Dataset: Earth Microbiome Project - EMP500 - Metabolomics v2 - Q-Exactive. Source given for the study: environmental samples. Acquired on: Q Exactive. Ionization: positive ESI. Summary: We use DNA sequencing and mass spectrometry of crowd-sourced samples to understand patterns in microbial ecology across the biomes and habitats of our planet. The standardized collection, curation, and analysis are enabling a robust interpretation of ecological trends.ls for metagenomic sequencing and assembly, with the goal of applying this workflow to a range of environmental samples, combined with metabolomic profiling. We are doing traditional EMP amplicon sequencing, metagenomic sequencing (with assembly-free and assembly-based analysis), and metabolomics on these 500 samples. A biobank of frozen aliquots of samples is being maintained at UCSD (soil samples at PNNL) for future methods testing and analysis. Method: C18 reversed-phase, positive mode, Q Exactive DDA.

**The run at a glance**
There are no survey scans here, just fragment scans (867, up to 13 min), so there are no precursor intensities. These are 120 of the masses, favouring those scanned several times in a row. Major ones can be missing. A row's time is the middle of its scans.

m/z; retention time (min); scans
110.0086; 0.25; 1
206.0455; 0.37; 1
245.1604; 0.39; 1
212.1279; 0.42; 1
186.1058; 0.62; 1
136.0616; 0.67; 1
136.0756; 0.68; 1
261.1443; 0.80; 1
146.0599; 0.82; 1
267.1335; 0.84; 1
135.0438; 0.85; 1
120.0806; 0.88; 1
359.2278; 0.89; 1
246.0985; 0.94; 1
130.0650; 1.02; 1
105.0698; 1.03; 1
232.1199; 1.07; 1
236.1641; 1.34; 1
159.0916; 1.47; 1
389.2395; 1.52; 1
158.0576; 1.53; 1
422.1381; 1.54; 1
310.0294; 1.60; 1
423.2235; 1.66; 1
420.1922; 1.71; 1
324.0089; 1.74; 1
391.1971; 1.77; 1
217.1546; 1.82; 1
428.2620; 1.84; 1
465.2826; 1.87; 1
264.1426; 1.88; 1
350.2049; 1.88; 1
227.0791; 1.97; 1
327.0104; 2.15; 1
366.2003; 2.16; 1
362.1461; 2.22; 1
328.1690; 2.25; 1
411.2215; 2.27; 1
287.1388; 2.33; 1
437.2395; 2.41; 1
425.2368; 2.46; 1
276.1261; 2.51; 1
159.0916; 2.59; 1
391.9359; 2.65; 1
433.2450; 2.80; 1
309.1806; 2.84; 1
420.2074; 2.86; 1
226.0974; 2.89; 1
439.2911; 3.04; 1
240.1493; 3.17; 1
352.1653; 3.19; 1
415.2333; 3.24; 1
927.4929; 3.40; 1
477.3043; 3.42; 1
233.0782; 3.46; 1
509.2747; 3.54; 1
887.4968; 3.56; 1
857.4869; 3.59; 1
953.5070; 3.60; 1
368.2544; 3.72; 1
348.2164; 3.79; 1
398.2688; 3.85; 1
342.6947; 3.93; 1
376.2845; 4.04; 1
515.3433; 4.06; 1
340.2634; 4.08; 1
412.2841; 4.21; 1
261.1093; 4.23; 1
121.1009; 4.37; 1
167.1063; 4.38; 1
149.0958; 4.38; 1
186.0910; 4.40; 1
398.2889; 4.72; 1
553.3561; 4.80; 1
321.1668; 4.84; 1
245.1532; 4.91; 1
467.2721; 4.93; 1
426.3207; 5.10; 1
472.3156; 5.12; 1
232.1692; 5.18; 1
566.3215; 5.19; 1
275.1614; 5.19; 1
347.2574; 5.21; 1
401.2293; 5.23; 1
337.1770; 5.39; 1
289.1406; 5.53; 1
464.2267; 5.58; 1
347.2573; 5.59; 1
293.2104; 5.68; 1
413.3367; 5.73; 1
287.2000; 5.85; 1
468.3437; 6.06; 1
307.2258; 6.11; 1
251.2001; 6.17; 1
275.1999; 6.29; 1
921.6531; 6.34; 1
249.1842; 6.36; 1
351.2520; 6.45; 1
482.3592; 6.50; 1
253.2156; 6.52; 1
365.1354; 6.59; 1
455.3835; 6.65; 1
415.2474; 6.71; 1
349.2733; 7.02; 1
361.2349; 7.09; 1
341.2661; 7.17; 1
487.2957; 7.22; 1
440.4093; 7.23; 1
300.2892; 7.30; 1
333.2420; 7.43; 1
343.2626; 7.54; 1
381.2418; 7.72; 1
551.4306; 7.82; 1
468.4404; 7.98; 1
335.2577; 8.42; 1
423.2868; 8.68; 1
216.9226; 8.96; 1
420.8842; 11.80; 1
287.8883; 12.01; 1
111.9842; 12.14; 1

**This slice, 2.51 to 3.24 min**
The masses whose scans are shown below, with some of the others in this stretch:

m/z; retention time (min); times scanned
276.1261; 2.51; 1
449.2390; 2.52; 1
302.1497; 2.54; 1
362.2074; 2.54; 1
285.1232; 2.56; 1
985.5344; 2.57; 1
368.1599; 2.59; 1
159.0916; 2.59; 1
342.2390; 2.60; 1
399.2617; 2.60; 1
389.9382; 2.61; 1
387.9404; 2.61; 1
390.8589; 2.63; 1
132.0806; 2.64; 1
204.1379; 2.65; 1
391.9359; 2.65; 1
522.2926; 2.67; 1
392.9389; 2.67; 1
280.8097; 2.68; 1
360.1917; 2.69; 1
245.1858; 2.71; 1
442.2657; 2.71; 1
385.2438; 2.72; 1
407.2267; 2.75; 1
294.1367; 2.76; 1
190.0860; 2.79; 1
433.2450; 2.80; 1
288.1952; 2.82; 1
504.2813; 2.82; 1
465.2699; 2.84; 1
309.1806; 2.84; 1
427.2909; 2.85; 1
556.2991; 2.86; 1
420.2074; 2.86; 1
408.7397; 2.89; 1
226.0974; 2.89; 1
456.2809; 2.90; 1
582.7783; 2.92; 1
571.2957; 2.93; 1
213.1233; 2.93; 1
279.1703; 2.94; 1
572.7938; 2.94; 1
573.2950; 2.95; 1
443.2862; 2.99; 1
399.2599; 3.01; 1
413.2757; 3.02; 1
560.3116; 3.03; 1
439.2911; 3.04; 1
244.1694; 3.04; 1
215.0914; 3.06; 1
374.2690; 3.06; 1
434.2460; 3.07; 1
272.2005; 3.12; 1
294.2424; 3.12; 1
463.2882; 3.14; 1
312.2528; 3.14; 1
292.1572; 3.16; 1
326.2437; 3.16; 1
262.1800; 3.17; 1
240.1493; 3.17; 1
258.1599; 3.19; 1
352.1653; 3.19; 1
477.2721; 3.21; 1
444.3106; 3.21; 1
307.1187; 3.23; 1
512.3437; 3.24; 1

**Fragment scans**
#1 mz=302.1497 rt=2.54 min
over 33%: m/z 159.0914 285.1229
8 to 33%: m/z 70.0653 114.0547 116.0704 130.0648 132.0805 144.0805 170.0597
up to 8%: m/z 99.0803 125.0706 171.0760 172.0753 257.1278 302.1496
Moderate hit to trp-pro, C(c1c[nH]c2ccccc12)C(N)C(=O)N1CCCC1C(=O)O; C16H19N3O3 as [M+H]+. The formula is firmer than the structure. Belongs to Organic acids and derivatives > Carboxylic acids and derivatives.
Peaks:
- 132.0805: C9H10N+ (loss of C7H10N2O3)
- 144.0805: C10H10N+ (loss of C6H10N2O3)
- 159.0914: C10H11N2+ (loss of C6H9NO3)
- 170.0597: C11H8NO+ (loss of C5H12N2O2)
- 257.1278: C15H17N2O2+ (loss of CH3NO)
- 285.1229: C16H17N2O3+ (loss of NH3)
- 302.1496: C16H20N3O3+ precursor

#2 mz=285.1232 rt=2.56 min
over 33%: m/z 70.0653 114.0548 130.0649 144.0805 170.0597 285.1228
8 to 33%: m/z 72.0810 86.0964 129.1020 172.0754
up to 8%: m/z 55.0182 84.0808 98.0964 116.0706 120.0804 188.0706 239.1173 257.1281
Comes out with scan 1, and the two masses fit one molecule, C16H19N3O3, as [M+H]+ there and [M+H-NH3]+ here. That would make the ion C16H17N2O3+.
Peaks:
- 55.0182: C3H3O+
- 70.0653: C4H8N+
- 72.0810: C4H10N+
- 84.0808: C5H10N+
- 98.0964: C6H12N+ (loss of C10H5NO3)
- 114.0548: C5H8NO2+ (loss of C11H9NO)
- 116.0706: C5H10NO2+ (loss of C11H7NO)
- 130.0649: C9H8N+ (loss of C7H9NO3)
- 144.0805: C10H10N+ (loss of C6H7NO3)
- 170.0597: C11H8NO+ (loss of C5H9NO2)
- 172.0754: C11H10NO+ (loss of C5H7NO2)
- 188.0706: C11H10NO2+ (loss of C5H7NO)
- 239.1173: C15H15N2O+ (loss of CH2O2)
- 257.1281: C15H17N2O2+ (loss of CO)
- 285.1228: C16H17N2O3+ precursor

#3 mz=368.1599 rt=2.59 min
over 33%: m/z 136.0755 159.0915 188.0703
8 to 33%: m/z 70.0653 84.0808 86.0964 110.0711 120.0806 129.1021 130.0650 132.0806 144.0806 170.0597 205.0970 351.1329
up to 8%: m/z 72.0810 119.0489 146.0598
Likely formula C20H21N3O4 ([M+H]+, ion C20H22N3O4+). (p = 0.97). Likely class: Carboxylic acids and derivatives.
Peaks:
- 70.0653: C4H8N+
- 72.0810: C4H10N+
- 84.0808: C5H10N+
- 86.0964: C5H12N+
- 110.0711: C5H8N3+
- 119.0489: C8H7O+
- 120.0806: C8H10N+
- 129.1021: C6H13N2O+
- 130.0650: C9H8N+
- 132.0806: C9H10N+
- 136.0755: C8H10NO+
- 144.0806: C10H10N+
- 146.0598: C9H8NO+
- 159.0915: C10H11N2+
- 170.0597: C11H8NO+ (loss of C9H14N2O3)
- 188.0703: C11H10NO2+ (loss of C9H12N2O2)
- 205.0970: C11H13N2O2+ (loss of C9H9NO2)
- 351.1329: C20H19N2O4+ (loss of NH3)
Ranked candidates for C20H21N3O4 [M+H]+:
- YW dipeptide, NC(Cc1ccc(O)cc1)C(=O)NC(Cc1c[nH]c2ccccc12)C(=O)O: 0.50
- Tryptophyltyrosine, NC(Cc1c[nH]c2ccccc12)C(=O)NC(Cc1ccc(O)cc1)C(=O)O: 0.09
- NC(Cc1ccc(O)cc1)C(=O)OC(=O)C(N)Cc1c[nH]c2ccccc12: 0.07
- NC(Cc1ccc(OC(=O)C(N)Cc2c[nH]c3ccccc23)cc1)C(=O)O: 0.03
- other: 0.31

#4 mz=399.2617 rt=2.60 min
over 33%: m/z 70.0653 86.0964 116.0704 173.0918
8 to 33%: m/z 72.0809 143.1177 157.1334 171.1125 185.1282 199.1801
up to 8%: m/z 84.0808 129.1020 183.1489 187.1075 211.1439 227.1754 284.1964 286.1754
Likely formula C19H34N4O5 ([M+H]+, ion C19H35N4O5+). (p = 0.94). Likely class: Polypeptides.
Peaks:
- 70.0653: C4H8N+
- 72.0809: C4H10N+
- 84.0808: C5H10N+
- 86.0964: C5H12N+
- 116.0704: C5H10NO2+
- 129.1020: C6H13N2O+
- 143.1177: C7H15N2O+
- 157.1334: C8H17N2O+
- 171.1125: C8H15N2O2+
- 173.0918: C7H13N2O3+
- 183.1489: C10H19N2O+
- 185.1282: C9H17N2O2+
- 187.1075: C8H15N2O3+
- 199.1801: C11H23N2O+
- 211.1439: C11H19N2O2+ (loss of C8H16N2O3)
- 227.1754: C12H23N2O2+ (loss of C7H12N2O3)
- 284.1964: C14H26N3O3+ (loss of C5H9NO2)
- 286.1754: C13H24N3O4+ (loss of C6H11NO)
Ranked candidates for C19H34N4O5 [M+H]+:
- CCC(C)C(NC(=O)CN)C(=O)NC(C(=O)N1CCCC1C(=O)O)C(C)CC (in silico): 0.07
- CCC(C)C(NC(=O)CN)C(=O)NC(CC(C)C)C(=O)N1CCCC1C(=O)O (in silico): 0.06
- other: 0.87

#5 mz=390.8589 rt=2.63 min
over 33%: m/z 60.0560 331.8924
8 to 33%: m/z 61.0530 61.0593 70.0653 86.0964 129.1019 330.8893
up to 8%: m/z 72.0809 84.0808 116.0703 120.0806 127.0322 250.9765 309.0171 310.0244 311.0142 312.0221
By mass alone: 129.1019 C6H13N2O+, 120.0806 C8H10N+, 116.0703 C5H10NO2+, 86.0964 C5H12N+, 84.0808 C5H10N+, 72.0809 C4H10N+, 70.0653 C4H8N+. Possible markers: 70.0653 (proline immonium).

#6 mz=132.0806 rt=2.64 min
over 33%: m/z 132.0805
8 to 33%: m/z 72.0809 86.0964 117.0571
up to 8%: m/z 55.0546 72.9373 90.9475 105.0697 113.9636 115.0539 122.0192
Ion formula C9H10N+; adduct and structure open.

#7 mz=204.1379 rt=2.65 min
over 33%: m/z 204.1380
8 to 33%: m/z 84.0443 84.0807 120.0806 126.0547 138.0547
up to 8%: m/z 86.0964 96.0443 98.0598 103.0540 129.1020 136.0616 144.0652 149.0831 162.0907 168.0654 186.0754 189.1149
Best ion formula, uncertain: C13H18NO+.

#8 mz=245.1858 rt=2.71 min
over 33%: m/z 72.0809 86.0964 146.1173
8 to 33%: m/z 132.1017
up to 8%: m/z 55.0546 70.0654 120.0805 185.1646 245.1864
Likely formula C12H24N2O3 ([M+H]+, ion C12H25N2O3+). (p = 1.00). Likely class: Carboxylic acids and derivatives.
Peaks:
- 55.0546: C4H7+ (loss of C8H18N2O3)
- 70.0654: C4H8N+ (loss of C8H17NO3)
- 72.0809: C4H10N+ (loss of C8H15NO3)
- 86.0964: C5H12N+ (loss of C7H13NO3)
- 132.1017: C6H14NO2+ (loss of C6H11NO)
- 146.1173: C7H16NO2+ (loss of C5H9NO)
- 245.1864: C12H25N2O3+ precursor

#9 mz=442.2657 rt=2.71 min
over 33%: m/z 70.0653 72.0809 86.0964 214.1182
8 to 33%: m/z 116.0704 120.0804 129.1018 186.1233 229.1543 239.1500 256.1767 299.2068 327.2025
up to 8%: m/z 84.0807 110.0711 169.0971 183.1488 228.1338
Likely formula C20H35N5O6 ([M+H]+, ion C20H36N5O6+). (p = 0.97).
Peaks:
- 70.0653: C4H8N+
- 72.0809: C4H10N+
- 84.0807: C5H10N+
- 86.0964: C5H12N+
- 110.0711: C5H8N3+
- 116.0704: C5H10NO2+
- 120.0804: C8H10N+
- 129.1018: C6H13N2O+
- 169.0971: C8H13N2O2+
- 183.1488: C10H19N2O+
- 186.1233: C8H16N3O2+
- 214.1182: C9H16N3O3+
- 228.1338: C10H18N3O3+
- 229.1543: C11H21N2O3+
- 239.1500: C11H19N4O2+
- 256.1767: C11H22N5O2+ (loss of C9H14O4)
- 299.2068: C14H27N4O3+ (loss of C6H9NO3)
- 327.2025: C15H27N4O4+ (loss of C5H9NO2)

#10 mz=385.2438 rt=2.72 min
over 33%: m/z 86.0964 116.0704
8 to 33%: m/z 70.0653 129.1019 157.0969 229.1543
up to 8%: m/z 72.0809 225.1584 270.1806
Likely formula C18H32N4O5 ([M+H]+, ion C18H33N4O5+). (p = 0.97).
Peaks:
- 70.0653: C4H8N+
- 72.0809: C4H10N+
- 86.0964: C5H12N+
- 116.0704: C5H10NO2+
- 129.1019: C6H13N2O+
- 157.0969: C7H13N2O2+
- 229.1543: C11H21N2O3+ (loss of C7H12N2O2)
- 270.1806: C13H24N3O3+ (loss of C5H9NO2)

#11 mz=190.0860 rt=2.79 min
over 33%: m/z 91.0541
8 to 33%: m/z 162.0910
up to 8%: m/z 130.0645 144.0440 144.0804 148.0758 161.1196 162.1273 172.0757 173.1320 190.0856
Ion formula C11H12NO2+; adduct and structure open. (p = 0.95).
Peaks:
- 91.0541: C7H7+ (loss of C4H5NO2)
- 130.0645: C9H8N+ (loss of C2H4O2)
- 144.0804: C10H10N+ (loss of CH2O2)
- 162.0910: C10H12NO+ (loss of CO)
- 190.0856: C11H12NO2+ precursor

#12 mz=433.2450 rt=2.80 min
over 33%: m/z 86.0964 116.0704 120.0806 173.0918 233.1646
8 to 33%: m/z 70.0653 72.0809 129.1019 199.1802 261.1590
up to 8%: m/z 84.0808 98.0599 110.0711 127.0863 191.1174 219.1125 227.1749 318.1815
Likely formula C22H32N4O5 ([M+H]+, ion C22H33N4O5+). (p = 0.93).
Peaks:
- 70.0653: C4H8N+
- 72.0809: C4H10N+
- 84.0808: C5H10N+
- 86.0964: C5H12N+
- 116.0704: C5H10NO2+
- 120.0806: C8H10N+
- 127.0863: C6H11N2O+
- 129.1019: C6H13N2O+
- 173.0918: C7H13N2O3+
- 191.1174: C11H15N2O+
- 199.1802: C11H23N2O+
- 219.1125: C12H15N2O2+
- 233.1646: C14H21N2O+
- 261.1590: C15H21N2O2+ (loss of C7H12N2O3)
- 318.1815: C17H24N3O3+ (loss of C5H9NO2)

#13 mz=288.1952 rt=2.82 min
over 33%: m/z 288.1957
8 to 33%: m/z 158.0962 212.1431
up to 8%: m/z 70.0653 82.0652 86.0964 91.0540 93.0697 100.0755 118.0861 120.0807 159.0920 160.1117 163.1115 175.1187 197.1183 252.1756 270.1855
Ion formula C18H26NO2+; adduct and structure open. (p = 1.00).
Peaks:
- 70.0653: C4H8N+
- 82.0652: C5H8N+
- 86.0964: C5H12N+
- 91.0540: C7H7+ (loss of C11H19NO2)
- 93.0697: C7H9+ (loss of C11H17NO2)
- 100.0755: C5H10NO+ (loss of C13H16O)
- 118.0861: C5H12NO2+ (loss of C13H14)
- 120.0807: C8H10N+ (loss of C10H16O2)
- 158.0962: C11H12N+ (loss of C7H14O2)
- 160.1117: C11H14N+ (loss of C7H12O2)
- 163.1115: C11H15O+ (loss of C7H11NO)
- 212.1431: C15H18N+ (loss of C3H8O2)
- 270.1855: C18H24NO+ (loss of H2O)
- 288.1957: C18H26NO2+ precursor

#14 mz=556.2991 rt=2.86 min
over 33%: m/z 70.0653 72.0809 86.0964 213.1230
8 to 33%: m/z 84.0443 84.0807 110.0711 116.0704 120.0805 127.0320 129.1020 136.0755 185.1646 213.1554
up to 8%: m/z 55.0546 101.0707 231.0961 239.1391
By mass alone: 136.0755 C8H10NO+, 129.1020 C6H13N2O+, 120.0805 C8H10N+, 116.0704 C5H10NO2+, 110.0711 C5H8N3+, 101.0707 C4H9N2O+, 86.0964 C5H12N+, 84.0807 C5H10N+, 84.0443 C4H6NO+, 72.0809 C4H10N+, 70.0653 C4H8N+, 55.0546 C4H7+. Possible markers: 136.0755 (tyrosine immonium), 120.0805 (phenylalanine immonium), 110.0711 (histidine immonium).

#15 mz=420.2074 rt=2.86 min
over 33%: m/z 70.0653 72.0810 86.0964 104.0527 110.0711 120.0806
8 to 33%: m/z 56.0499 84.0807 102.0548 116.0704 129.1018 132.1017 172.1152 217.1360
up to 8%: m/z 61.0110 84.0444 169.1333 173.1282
By mass alone: 173.1282 C8H17N2O2+, 169.1333 C9H17N2O+, 132.1017 C6H14NO2+, 129.1018 C6H13N2O+, 120.0806 C8H10N+, 116.0704 C5H10NO2+, 110.0711 C5H8N3+, 102.0548 C4H8NO2+, 86.0964 C5H12N+, 84.0807 C5H10N+, 84.0444 C4H6NO+, 72.0810 C4H10N+, 70.0653 C4H8N+, 56.0499 C3H6N+. Possible markers: 120.0806 (phenylalanine immonium), 110.0711 (histidine immonium), 86.0964 (leucine or isoleucine immonium).

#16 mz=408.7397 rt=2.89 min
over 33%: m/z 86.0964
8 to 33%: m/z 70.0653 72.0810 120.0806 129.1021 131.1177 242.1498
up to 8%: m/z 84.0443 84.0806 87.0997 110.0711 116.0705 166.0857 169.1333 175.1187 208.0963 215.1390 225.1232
By mass alone: 169.1333 C9H17N2O+, 131.1177 C6H15N2O+, 129.1021 C6H13N2O+, 120.0806 C8H10N+, 110.0711 C5H8N3+, 86.0964 C5H12N+, 84.0806 C5H10N+, 72.0810 C4H10N+, 70.0653 C4H8N+. Possible markers: 120.0806 (phenylalanine immonium), 86.0964 (leucine or isoleucine immonium), 70.0653 (proline immonium).

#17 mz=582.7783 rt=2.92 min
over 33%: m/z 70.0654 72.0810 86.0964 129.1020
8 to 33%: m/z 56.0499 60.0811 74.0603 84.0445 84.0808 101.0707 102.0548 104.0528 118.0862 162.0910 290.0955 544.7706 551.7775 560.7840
By mass alone: 129.1020 C6H13N2O+, 118.0862 C5H12NO2+, 102.0548 C4H8NO2+, 101.0707 C4H9N2O+, 86.0964 C5H12N+, 84.0808 C5H10N+, 84.0445 C4H6NO+, 74.0603 C3H8NO+, 72.0810 C4H10N+, 70.0654 C4H8N+, 60.0811 C3H10N+, 56.0499 C3H6N+. Possible markers: 86.0964 (leucine or isoleucine immonium), 84.0808 (lysine or pipecolate immonium), 70.0654 (proline immonium).

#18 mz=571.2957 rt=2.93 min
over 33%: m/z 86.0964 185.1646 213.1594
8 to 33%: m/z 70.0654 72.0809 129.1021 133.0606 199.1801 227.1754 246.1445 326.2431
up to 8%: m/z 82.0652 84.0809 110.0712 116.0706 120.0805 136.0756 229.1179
Candidate ion formulas, none certain: C26H43N4O10+, score 0.20. By mass alone: 136.0756 C8H10NO+, 129.1021 C6H13N2O+, 120.0805 C8H10N+, 116.0706 C5H10NO2+, 86.0964 C5H12N+, 84.0809 C5H10N+, 72.0809 C4H10N+, 70.0654 C4H8N+. Possible markers: 86.0964 (leucine or isoleucine immonium), 70.0654 (proline immonium).

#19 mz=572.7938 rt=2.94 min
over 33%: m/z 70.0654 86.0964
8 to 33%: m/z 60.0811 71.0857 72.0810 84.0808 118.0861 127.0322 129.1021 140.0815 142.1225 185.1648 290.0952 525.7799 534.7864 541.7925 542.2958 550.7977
By mass alone: 142.1225 C8H16NO+, 140.0815 C6H10N3O+, 129.1021 C6H13N2O+, 118.0861 C5H12NO2+, 86.0964 C5H12N+, 84.0808 C5H10N+, 72.0810 C4H10N+, 71.0857 C5H11+, 70.0654 C4H8N+, 60.0811 C3H10N+. Possible markers: 86.0964 (leucine or isoleucine immonium), 70.0654 (proline immonium).

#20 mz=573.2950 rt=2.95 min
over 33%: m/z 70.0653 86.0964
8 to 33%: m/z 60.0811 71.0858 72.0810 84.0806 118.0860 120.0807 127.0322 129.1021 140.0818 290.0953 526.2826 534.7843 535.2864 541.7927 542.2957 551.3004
Candidate ion formulas, none certain: C34H41N2O6+, score 0.29. By mass alone: 140.0818 C6H10N3O+, 129.1021 C6H13N2O+, 120.0807 C8H10N+, 118.0860 C5H12NO2+, 86.0964 C5H12N+, 84.0806 C5H10N+, 72.0810 C4H10N+, 71.0858 C5H11+, 70.0653 C4H8N+, 60.0811 C3H10N+. Possible markers: 86.0964 (leucine or isoleucine immonium), 70.0653 (proline immonium).

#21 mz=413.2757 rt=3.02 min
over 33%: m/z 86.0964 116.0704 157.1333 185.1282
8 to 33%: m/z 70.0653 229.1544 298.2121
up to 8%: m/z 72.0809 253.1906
[M+H]+ of C20H36N4O5; a weak lead is CCC(C)C(N)C(=O)NC(CC(C)C)C(=O)NC(C)C(=O)N1CCCC1C(=O)O or something close to it. (p = 0.52). Likely class: Polypeptides.
Peaks:
- 70.0653: C4H8N+
- 86.0964: C5H12N+
- 116.0704: C5H10NO2+
- 157.1333: C8H17N2O+
- 185.1282: C9H17N2O2+
- 229.1544: C11H21N2O3+ (loss of C9H16N2O2)
- 253.1906: C14H25N2O2+ (loss of C6H12N2O3)
- 298.2121: C15H28N3O3+ (loss of C5H9NO2)

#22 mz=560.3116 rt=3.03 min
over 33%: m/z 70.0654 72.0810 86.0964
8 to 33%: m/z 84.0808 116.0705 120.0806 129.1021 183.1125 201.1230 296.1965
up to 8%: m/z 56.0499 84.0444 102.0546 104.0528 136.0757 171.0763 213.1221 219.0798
Likely formula C25H45N5O7S ([M+H]+, ion C25H46N5O7S+). (p = 0.91). Likely class: Carboxylic acids and derivatives. A better scan would help confirm this.
Peaks:
- 56.0499: C3H6N+
- 70.0654: C4H8N+
- 72.0810: C4H10N+
- 84.0444: C4H6NO+
- 84.0808: C5H10N+
- 86.0964: C5H12N+
- 102.0546: C4H8NO2+
- 104.0528: C4H10NS+
- 116.0705: C5H10NO2+
- 120.0806: C8H10N+
- 129.1021: C6H13N2O+
- 136.0757: C8H10NO+
- 171.0763: C7H11N2O3+
- 183.1125: C9H15N2O2+
- 201.1230: C9H17N2O3+
- 296.1965: C15H26N3O3+

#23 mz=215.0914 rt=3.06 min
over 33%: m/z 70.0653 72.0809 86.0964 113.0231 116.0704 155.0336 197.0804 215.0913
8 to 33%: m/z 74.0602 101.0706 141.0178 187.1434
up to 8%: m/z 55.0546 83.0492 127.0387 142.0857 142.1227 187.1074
Precursor loses H2O to 197.0804. By mass alone: 155.0336 C7H7O4+, 142.0857 C7H12NO2+, 141.0178 C6H5O4+, 127.0387 C6H7O3+, 113.0231 C5H5O3+, 83.0492 C5H7O+, 74.0602 C3H8NO+, 72.0809 C4H10N+, 70.0653 C4H8N+, 55.0546 C4H7+. Possible markers: 70.0653 (proline immonium).

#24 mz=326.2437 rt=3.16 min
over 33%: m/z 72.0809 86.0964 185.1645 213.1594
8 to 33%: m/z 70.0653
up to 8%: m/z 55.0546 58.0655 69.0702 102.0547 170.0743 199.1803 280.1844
Candidate ion formulas, none certain: C17H32N3O3+, score 0.59. Top candidate: [M+H]+ of C17H31N3O3. If C17H32N3O3+: assigned ions: 213.1594 C11H21N2O2+, 185.1645 C10H21N2O+, 86.0964 C5H12N+, 72.0809 C4H10N+, 70.0653 C4H8N+, 58.0655 C3H8N+.

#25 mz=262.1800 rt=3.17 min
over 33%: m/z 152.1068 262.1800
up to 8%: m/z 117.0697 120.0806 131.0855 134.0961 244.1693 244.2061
Ion formula C16H24NO2+; adduct and structure open. (p = 1.00).
Peaks:
- 134.0961: C9H12N+ (loss of C7H12O2)
- 152.1068: C9H14NO+ (loss of C7H10O)
- 244.1693: C16H22NO+ (loss of H2O)
- 262.1800: C16H24NO2+ precursor

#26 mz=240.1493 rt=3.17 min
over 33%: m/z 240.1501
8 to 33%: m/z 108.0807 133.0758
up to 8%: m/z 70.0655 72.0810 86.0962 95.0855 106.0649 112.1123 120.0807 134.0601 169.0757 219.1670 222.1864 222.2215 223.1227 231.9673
C15H17N3, seen as [M+H]+; assigned to Ditolylguanidine, Cc1ccccc1N=C(N)Nc1ccccc1C. (p = 0.92). Likely class: Benzene and substituted derivatives.
Peaks:
- 70.0655: C4H8N+ (loss of C11H10N2)
- 72.0810: C4H10N+ (loss of C11H8N2)
- 86.0962: C5H12N+ (loss of C10H6N2)
- 95.0855: C7H11+ (loss of C8H7N3)
- 106.0649: C7H8N+ (loss of C8H10N2)
- 108.0807: C7H10N+ (loss of C8H8N2)
- 112.1123: C7H14N+ (loss of C8H4N2)
- 133.0758: C8H9N2+ (loss of C7H9N)
- 169.0757: C11H9N2+ (loss of C4H9N)
- 223.1227: C15H15N2+ (loss of NH3)
- 240.1501: C15H18N3+ precursor
Ranked candidates for C15H17N3 [M+H]+:
- Ditolylguanidine, Cc1ccccc1N=C(N)Nc1ccccc1C: 0.92
- other: 0.08

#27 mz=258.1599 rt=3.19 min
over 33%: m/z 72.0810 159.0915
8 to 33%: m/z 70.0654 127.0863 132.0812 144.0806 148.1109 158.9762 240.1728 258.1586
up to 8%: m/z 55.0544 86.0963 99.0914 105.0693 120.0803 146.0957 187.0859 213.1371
Likely formula C15H19N3O ([M+H]+, ion C15H20N3O+). (p = 0.70).
Peaks:
- 70.0654: C4H8N+ (loss of C11H12N2O)
- 72.0810: C4H10N+ (loss of C11H10N2O)
- 86.0963: C5H12N+ (loss of C10H8N2O)
- 99.0914: C5H11N2+ (loss of C10H9NO)
- 105.0693: C8H9+ (loss of C7H11N3O)
- 120.0803: C8H10N+ (loss of C7H10N2O)
- 127.0863: C6H11N2O+ (loss of C9H9N)
- 132.0812: C9H10N+ (loss of C6H10N2O)
- 144.0806: C10H10N+ (loss of C5H10N2O)
- 146.0957: C10H12N+ (loss of C5H8N2O)
- 148.1109: C10H14N+ (loss of C5H6N2O)
- 159.0915: C10H11N2+ (loss of C5H9NO)
- 187.0859: C11H11N2O+ (loss of C4H9N)
- 258.1586: C15H20N3O+ precursor
Ranked candidates for C15H19N3O [M+H]+:
- 2-amino-3-(1H-indol-3-yl)-1-pyrrolidin-1-ylpropan-1-one, NC(Cc1c[nH]c2ccccc12)C(=O)N1CCCC1: 0.40
- other: 0.60

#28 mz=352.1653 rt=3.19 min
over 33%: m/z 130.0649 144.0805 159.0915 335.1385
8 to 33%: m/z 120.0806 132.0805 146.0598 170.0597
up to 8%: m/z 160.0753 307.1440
Neutral formula C20H21N3O3 ([M+H]+); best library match Trp-Phe, SMILES [nH]1cc(CC(N)C(=O)NC(Cc2ccccc2)C(=O)O)c2ccccc12. Isomers are not excluded. Belongs to Organic acids and derivatives / Carboxylic acids and derivatives.
Peaks:
- 120.0806: C8H10N+ phenylalanine immonium
- 130.0649: C9H8N+ indolylmethyl (quinolinium)
- 132.0805: C9H10N+
- 144.0805: C10H10N+
- 146.0598: C9H8NO+
- 159.0915: C10H11N2+ tryptophan immonium
- 160.0753: C10H10NO+ (loss of C10H12N2O2)
- 170.0597: C11H8NO+ (loss of C9H14N2O2)
- 307.1440: C19H19N2O2+ (loss of CH3NO)
- 335.1385: C20H19N2O3+ (loss of NH3)

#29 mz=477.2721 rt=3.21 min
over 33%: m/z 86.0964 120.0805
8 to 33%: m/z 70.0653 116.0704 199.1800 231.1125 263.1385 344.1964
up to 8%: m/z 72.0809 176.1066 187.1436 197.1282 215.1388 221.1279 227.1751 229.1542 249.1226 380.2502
Candidate ion formulas, none certain: C27H38N2NaO4+, score 0.09. By mass alone: 120.0805 C8H10N+, 116.0704 C5H10NO2+, 86.0964 C5H12N+, 72.0809 C4H10N+, 70.0653 C4H8N+. Possible markers: 120.0805 (phenylalanine immonium), 86.0964 (leucine or isoleucine immonium), 70.0653 (proline immonium).

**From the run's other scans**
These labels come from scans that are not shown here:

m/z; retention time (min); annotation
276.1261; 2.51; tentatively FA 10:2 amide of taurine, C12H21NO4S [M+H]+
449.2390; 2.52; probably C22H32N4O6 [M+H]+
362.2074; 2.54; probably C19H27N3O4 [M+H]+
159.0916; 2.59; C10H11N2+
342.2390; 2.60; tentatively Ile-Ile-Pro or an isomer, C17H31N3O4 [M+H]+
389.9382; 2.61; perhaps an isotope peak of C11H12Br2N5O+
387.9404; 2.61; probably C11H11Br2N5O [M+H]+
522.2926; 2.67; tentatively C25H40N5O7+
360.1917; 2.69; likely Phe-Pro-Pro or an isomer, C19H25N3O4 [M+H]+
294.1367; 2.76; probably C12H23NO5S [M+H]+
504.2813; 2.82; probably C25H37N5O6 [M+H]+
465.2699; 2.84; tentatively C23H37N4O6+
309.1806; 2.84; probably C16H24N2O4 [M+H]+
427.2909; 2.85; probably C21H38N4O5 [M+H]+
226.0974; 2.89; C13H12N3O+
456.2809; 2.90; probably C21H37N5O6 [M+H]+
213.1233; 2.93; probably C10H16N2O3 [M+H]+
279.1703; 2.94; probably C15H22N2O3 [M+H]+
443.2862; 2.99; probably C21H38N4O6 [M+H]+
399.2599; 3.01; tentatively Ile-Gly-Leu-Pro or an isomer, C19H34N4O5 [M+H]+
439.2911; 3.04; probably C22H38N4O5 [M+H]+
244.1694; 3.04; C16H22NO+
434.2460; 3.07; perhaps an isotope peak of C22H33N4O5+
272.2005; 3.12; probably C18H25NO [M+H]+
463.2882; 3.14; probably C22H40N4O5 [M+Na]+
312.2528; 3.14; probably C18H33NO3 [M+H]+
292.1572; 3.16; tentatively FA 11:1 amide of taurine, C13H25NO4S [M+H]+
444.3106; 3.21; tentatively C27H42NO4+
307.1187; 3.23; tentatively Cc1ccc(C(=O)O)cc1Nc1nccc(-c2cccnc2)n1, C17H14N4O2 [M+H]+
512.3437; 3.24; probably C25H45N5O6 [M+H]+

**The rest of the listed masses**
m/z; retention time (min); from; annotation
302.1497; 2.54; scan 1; tentatively trp-pro or an isomer, C16H19N3O3 [M+H]+
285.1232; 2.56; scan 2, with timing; probably [M+H-NH3]+ of the molecule that gives 302.1497 (tentatively trp-pro or an isomer)
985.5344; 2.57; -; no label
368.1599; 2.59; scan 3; probably C20H21N3O4 [M+H]+
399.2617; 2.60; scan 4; probably C19H34N4O5 [M+H]+
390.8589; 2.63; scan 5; no label
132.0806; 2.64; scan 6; probably C9H10N+
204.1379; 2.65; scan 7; tentatively C13H18NO+
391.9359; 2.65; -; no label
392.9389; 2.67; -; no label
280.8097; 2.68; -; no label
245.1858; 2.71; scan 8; probably C12H24N2O3 [M+H]+
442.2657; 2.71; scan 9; probably C20H35N5O6 [M+H]+
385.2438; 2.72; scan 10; probably C18H32N4O5 [M+H]+
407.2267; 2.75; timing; probably [M+Na]+ of the molecule that gives 385.2438 (C18H32N4O5)
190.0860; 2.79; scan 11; C11H12NO2+
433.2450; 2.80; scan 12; probably C22H32N4O5 [M+H]+
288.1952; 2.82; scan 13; C18H26NO2+
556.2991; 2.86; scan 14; no label
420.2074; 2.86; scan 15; no label
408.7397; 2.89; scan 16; no label
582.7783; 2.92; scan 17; no label
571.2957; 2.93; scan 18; no label
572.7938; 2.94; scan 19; no label
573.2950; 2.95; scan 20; no label
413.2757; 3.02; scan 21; tentatively CCC(C)C(N)C(=O)NC(CC(C)C)C(=O)NC(C)C(=O)N1CCCC1C(=O)O or an isomer, C20H36N4O5 [M+H]+
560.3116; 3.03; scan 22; probably C25H45N5O7S [M+H]+
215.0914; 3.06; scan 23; no label
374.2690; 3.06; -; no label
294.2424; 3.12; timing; probably [M+H-H2O]+ of the molecule that gives 312.2528 (C18H33NO3)
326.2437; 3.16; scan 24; no label
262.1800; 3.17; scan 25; C16H24NO2+
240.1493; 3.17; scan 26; Ditolylguanidine, C15H17N3 [M+H]+, usually a lab contaminant
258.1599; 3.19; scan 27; probably C15H19N3O [M+H]+
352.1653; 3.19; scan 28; putatively Trp-Phe, C20H21N3O3 [M+H]+
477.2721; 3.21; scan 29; no label

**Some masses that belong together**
- At 2.54 min, 2 masses probably come from one molecule, tentatively trp-pro or an isomer (C16H19N3O3): 302.1497 [M+H]+ and 285.1232 [M+H-NH3]+.
- At 2.72 min, 2 masses probably come from one molecule, C18H32N4O5: 385.2438 [M+H]+ and 407.2267 [M+Na]+.
- At 3.14 min, 2 masses probably come from one molecule, C18H33NO3: 312.2528 [M+H]+ and 294.2424 [M+H-H2O]+.